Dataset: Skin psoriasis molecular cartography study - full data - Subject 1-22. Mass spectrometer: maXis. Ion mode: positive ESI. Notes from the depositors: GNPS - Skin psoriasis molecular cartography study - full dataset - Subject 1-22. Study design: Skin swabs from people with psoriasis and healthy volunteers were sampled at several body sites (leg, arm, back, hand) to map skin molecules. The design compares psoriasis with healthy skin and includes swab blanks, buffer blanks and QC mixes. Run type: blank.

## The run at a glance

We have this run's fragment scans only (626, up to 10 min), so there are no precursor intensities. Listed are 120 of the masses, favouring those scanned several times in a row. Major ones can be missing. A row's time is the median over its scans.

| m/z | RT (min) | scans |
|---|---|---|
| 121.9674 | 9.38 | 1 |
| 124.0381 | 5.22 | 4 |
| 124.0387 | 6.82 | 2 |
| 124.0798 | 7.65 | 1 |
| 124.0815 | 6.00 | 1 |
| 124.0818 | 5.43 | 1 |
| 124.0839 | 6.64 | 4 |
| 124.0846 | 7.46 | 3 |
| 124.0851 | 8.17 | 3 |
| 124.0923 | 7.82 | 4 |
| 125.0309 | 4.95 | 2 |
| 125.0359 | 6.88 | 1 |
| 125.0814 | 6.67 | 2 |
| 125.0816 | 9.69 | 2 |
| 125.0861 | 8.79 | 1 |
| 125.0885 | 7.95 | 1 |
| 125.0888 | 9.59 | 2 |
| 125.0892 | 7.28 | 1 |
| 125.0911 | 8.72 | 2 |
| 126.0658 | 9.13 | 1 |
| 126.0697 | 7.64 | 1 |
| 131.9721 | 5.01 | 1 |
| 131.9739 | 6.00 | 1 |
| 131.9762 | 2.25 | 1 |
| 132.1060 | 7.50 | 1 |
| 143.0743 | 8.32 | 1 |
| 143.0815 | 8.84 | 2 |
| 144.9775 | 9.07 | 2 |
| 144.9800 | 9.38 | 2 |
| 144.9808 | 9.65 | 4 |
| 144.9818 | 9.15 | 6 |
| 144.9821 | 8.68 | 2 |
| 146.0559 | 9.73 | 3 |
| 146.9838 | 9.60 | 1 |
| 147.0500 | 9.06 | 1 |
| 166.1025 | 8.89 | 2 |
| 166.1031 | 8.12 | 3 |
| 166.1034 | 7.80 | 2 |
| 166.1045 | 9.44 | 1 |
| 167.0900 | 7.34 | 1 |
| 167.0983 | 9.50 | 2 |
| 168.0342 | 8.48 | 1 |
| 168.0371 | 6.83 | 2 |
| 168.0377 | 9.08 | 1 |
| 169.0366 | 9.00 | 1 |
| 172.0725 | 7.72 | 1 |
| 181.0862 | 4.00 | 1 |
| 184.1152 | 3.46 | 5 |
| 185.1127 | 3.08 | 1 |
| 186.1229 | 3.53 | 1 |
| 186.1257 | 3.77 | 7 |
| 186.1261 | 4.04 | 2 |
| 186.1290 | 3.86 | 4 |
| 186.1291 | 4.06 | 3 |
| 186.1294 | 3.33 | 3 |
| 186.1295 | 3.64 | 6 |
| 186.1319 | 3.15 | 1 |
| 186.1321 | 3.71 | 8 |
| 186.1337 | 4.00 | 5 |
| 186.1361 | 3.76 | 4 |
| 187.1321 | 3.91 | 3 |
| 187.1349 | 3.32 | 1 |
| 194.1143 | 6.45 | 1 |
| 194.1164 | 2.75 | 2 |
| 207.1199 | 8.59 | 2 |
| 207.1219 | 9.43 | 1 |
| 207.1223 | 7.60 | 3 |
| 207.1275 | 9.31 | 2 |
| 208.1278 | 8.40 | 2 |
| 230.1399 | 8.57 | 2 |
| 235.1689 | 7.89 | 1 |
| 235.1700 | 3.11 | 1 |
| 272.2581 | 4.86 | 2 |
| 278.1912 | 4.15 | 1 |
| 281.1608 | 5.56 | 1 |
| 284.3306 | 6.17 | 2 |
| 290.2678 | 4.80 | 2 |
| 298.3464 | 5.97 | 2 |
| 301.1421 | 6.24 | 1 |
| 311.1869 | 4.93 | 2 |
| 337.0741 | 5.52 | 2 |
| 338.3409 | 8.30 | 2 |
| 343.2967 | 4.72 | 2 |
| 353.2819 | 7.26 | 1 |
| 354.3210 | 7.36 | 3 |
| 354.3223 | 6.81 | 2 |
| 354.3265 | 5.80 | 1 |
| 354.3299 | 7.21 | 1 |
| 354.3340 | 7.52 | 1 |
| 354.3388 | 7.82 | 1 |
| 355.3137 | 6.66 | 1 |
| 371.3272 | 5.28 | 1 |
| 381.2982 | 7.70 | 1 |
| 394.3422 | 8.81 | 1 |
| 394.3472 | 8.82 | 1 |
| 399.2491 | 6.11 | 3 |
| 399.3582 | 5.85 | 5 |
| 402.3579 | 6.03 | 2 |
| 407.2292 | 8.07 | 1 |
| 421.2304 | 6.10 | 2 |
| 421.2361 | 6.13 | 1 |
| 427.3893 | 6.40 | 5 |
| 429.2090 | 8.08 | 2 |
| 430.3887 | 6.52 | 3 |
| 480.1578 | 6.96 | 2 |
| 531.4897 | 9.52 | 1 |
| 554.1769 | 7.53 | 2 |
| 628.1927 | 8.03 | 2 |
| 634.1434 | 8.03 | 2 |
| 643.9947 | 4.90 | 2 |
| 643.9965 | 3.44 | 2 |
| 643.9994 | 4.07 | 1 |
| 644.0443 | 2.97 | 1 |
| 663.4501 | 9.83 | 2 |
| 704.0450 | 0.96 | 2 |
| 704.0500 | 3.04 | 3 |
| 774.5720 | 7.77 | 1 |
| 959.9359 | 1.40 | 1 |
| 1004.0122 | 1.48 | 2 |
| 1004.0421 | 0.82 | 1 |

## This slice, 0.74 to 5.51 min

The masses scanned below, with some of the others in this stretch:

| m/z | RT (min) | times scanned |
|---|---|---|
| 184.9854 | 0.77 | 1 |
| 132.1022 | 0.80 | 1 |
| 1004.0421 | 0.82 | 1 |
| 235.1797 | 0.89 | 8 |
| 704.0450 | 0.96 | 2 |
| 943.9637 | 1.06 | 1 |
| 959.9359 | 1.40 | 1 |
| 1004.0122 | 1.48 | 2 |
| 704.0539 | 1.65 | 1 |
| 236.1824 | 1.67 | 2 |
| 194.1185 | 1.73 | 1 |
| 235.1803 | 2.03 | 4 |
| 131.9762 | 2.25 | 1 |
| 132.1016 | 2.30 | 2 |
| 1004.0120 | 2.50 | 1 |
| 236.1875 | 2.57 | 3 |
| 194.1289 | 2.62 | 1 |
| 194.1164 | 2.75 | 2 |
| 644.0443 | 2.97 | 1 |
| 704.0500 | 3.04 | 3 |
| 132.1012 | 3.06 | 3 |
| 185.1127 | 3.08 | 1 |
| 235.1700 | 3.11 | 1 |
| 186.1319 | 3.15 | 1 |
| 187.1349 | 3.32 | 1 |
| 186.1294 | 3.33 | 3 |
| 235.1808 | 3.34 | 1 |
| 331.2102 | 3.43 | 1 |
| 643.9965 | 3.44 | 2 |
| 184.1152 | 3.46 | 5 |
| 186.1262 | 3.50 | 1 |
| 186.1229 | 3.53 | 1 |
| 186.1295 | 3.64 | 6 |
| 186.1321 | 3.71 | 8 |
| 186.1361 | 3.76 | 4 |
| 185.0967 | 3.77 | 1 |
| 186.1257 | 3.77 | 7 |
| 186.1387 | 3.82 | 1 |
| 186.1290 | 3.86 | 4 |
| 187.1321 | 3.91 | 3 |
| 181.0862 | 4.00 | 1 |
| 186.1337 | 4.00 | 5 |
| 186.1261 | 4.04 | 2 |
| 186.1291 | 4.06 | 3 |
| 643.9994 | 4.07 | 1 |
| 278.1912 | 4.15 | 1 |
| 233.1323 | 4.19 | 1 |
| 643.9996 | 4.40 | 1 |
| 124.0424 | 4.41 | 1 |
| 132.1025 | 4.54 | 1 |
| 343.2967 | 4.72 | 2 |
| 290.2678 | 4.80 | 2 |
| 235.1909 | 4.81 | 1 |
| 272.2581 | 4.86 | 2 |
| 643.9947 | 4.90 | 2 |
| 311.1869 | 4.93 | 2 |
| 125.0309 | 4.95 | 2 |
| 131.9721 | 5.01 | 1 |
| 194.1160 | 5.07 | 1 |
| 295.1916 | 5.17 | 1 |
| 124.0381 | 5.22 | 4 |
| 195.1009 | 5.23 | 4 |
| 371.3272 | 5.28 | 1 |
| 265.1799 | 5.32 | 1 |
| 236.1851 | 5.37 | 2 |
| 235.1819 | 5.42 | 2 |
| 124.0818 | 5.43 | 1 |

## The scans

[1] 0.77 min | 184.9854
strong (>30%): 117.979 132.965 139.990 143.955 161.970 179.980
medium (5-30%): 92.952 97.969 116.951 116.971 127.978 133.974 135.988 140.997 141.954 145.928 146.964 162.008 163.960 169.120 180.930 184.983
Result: Reads as inorganic or metal-containing ion.

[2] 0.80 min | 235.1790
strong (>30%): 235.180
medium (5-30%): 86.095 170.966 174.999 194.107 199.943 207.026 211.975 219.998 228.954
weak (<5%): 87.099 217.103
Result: The ion is C14H23N2O+. This scan alone may not settle the call.

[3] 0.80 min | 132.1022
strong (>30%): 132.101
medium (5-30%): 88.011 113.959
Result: Ion formula probably C6H14NO2+. This scan alone may not settle the call.

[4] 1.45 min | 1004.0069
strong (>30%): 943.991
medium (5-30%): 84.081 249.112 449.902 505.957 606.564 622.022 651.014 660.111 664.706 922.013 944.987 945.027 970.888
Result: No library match. No formula scored well. Precursor loses C2H4O2 to 943.991. Low-mass fragments fit 84.081 C5H10N+.

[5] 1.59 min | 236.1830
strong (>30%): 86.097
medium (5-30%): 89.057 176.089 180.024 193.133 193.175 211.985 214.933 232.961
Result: Ion formula probably C14H23N2O+. The selected precursor is its M+1 isotope peak.

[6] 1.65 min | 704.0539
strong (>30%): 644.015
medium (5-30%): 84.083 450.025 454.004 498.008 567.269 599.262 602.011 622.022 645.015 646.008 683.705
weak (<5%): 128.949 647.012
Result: Ion C18H21F3N3O23+; neutral C18H20F3N3O23, RDBE 9; structure open.
Peak formulas, by exact mass:
- m/z 602.011 C15H15F3NO21+ (loss of C3H6N2O2)
- m/z 622.022 C17H15F3N3O19+
- m/z 645.015 C16H16F3N2O22+ (loss of C2H5NO)
- m/z 646.008 C15H15F3N3O22+ (loss of C3H6O)

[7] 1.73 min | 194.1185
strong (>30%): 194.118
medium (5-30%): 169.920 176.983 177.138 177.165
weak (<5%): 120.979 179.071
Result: Ion formula probably C11H16NO2+. This scan alone may not settle the call.

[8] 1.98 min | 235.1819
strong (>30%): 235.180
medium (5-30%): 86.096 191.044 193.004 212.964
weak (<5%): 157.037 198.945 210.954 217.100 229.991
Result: The ion is C14H23N2O+. This scan alone may not settle the call.

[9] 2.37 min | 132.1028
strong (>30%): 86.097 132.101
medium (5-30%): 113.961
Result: Ion formula probably C6H14NO2+. This scan alone may not settle the call.
Ranked candidates for C6H13NO2 [M+H]+:
- Isoleucine, CCC(C)C(N)C(=O)O, p=7%
- Leucine, CC(C)CC(N)C(=O)O, p=3%
- none of these, p=90%
Peak formulas, by exact mass:
- m/z 86.097 C5H12N+ (loss of CH2O2)
- m/z 132.101 C6H14NO2+ precursor

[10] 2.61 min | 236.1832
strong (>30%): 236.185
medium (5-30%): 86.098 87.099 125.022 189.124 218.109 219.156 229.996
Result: Ion formula probably C14H23N2O+. The selected precursor is its M+1 isotope peak.

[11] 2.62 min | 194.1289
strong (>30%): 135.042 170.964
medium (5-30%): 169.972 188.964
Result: Ion formula probably C10H16N3O+.

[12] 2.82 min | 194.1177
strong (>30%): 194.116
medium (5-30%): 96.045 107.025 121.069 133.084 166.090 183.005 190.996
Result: Ion formula probably C11H16NO2+.

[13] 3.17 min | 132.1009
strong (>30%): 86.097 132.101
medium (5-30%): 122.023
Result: Likely formula C6H13NO2 ([M+H]+, ion C6H14NO2+). Likely class: Carboxylic acids and derivatives.
Ranked candidates for C6H13NO2 [M+H]+:
- Leucine, CC(C)CC(N)C(=O)O, p=14%
- Isoleucine, CCC(C)C(N)C(=O)O, p=6%
- none of these, p=80%
Peak formulas, by exact mass:
- m/z 86.097 C5H12N+ (loss of CH2O2)
- m/z 132.101 C6H14NO2+ precursor

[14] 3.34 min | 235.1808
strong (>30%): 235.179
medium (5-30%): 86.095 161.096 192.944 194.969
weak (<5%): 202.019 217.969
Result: The ion is C14H23N2O+. This scan alone may not settle the call.

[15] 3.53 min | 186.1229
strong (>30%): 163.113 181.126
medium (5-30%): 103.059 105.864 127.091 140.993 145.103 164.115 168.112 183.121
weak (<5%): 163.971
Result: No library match. No formula scored well. Precursor loses H2O to 168.112.

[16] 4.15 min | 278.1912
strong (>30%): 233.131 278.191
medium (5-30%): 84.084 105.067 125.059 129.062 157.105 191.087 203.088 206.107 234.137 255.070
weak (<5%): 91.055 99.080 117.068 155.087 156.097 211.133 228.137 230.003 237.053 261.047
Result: The ion is C20H24N+.

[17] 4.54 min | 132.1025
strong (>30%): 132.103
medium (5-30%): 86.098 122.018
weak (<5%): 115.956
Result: Likely formula C6H13NO2 ([M+H]+, ion C6H14NO2+).

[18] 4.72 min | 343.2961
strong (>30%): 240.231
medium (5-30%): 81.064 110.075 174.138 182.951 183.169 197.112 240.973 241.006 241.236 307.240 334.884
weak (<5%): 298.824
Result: The ion is C19H39N2O3+. This scan alone may not settle the call.
Peak formulas, by exact mass:
- m/z 240.231 C15H30NO+ (loss of C4H9NO2)

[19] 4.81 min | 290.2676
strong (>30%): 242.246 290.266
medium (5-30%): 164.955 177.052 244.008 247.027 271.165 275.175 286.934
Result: Ion formula probably C16H36NO3+. This scan alone may not settle the call.

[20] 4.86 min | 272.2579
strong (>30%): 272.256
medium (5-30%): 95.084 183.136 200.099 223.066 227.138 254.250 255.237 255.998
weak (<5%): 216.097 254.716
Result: The ion is C16H34NO2+.

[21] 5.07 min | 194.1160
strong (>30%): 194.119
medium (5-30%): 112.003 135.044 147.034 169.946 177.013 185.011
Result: Ion formula probably C11H16NO2+. This scan alone may not settle the call.

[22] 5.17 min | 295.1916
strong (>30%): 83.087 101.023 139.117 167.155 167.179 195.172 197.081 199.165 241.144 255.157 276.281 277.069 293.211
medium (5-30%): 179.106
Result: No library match. No formula scored well. Low-mass fragments fit 167.179 C12H23+, 167.155 C10H19N2+, 101.023 C4H5O3+.

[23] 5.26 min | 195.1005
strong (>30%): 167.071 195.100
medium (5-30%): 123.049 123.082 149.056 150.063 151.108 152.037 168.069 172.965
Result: Ion formula probably C11H15O3+.
Peak formulas, by exact mass:
- m/z 167.071 C9H11O3+ (loss of C2H4)
- m/z 195.100 C11H15O3+ precursor

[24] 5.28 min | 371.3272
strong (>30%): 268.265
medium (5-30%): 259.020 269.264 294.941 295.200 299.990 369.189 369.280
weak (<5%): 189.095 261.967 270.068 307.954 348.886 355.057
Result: Ion formula probably C21H43N2O3+.
Peak formulas, by exact mass:
- m/z 268.265 C17H34NO+ (loss of C4H9NO2)

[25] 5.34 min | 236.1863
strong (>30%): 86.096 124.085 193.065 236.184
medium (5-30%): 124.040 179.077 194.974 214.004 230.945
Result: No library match. No formula scored well. Low-mass fragments fit 86.096 C5H12N+. Commonly read as 86.096 (leucine or isoleucine immonium), though other structures fit.

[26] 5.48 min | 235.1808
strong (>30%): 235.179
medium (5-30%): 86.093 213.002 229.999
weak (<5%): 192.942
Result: Ion formula probably C14H23N2O+.

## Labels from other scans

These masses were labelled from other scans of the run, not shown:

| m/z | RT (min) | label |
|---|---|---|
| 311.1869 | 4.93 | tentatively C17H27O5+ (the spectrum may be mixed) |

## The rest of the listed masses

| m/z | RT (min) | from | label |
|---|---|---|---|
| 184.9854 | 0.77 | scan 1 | probably an inorganic or metal-containing ion |
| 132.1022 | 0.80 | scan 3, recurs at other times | tentatively C6H14NO2+ (perhaps background, or a peak's tail) |
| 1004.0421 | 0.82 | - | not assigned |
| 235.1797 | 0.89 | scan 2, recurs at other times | probably C14H23N2O+ (perhaps background, or a peak's tail) |
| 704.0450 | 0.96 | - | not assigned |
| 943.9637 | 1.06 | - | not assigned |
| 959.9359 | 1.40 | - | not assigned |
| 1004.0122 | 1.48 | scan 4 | not assigned |
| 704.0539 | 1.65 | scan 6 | C18H21F3N3O23+ |
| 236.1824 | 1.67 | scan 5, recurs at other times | perhaps an isotope peak of C14H23N2O+ (perhaps background, or a peak's tail) |
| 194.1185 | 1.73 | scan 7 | tentatively C11H16NO2+ |
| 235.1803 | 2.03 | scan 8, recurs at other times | probably C14H23N2O+ (perhaps background, or a peak's tail) |
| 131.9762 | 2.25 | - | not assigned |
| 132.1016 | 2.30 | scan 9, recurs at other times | tentatively C6H14NO2+ (perhaps background, or a peak's tail) |
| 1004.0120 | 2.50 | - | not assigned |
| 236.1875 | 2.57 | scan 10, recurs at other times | perhaps an isotope peak of C14H23N2O+ (perhaps background, or a peak's tail) |
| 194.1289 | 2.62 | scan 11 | tentatively C10H16N3O+ |
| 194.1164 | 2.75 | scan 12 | tentatively C11H16NO2+ |
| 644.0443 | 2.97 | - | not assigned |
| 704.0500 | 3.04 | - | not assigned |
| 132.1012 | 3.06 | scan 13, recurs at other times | probably C6H13NO2 [M+H]+ (perhaps background, or a peak's tail) |
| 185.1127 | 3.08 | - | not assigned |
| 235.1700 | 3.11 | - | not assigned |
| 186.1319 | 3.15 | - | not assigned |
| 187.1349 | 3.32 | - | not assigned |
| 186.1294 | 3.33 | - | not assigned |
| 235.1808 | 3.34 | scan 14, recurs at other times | probably C14H23N2O+ (perhaps background, or a peak's tail) |
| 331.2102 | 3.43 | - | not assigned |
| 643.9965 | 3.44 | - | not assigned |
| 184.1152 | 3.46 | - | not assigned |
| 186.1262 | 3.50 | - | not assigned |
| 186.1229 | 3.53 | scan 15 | not assigned |
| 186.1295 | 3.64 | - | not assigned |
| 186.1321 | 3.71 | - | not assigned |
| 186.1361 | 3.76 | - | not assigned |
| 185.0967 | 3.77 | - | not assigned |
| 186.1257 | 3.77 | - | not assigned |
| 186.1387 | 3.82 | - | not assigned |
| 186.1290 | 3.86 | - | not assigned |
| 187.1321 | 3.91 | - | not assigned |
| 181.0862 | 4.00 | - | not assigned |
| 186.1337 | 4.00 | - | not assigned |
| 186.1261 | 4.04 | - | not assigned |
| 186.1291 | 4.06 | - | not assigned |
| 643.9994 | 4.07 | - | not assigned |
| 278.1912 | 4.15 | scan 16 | probably C20H24N+ |
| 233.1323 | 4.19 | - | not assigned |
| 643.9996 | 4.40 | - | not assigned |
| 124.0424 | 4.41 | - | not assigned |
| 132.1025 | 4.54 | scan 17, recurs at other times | probably C6H13NO2 [M+H]+ (perhaps background, or a peak's tail) |
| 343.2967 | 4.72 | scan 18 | probably C19H39N2O3+ |
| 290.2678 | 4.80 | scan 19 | tentatively C16H36NO3+ |
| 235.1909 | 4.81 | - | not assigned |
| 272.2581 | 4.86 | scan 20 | probably C16H34NO2+ |
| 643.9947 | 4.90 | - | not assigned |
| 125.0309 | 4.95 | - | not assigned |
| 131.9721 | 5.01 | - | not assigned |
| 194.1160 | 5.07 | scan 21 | tentatively C11H16NO2+ |
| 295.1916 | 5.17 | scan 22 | not assigned |
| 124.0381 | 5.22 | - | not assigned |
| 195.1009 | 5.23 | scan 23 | tentatively C11H15O3+ |
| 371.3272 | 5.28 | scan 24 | tentatively C21H43N2O3+ |
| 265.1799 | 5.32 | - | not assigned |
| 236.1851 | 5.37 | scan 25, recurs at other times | not assigned (perhaps background, or a peak's tail) |
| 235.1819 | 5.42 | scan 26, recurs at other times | tentatively C14H23N2O+ (perhaps background, or a peak's tail) |
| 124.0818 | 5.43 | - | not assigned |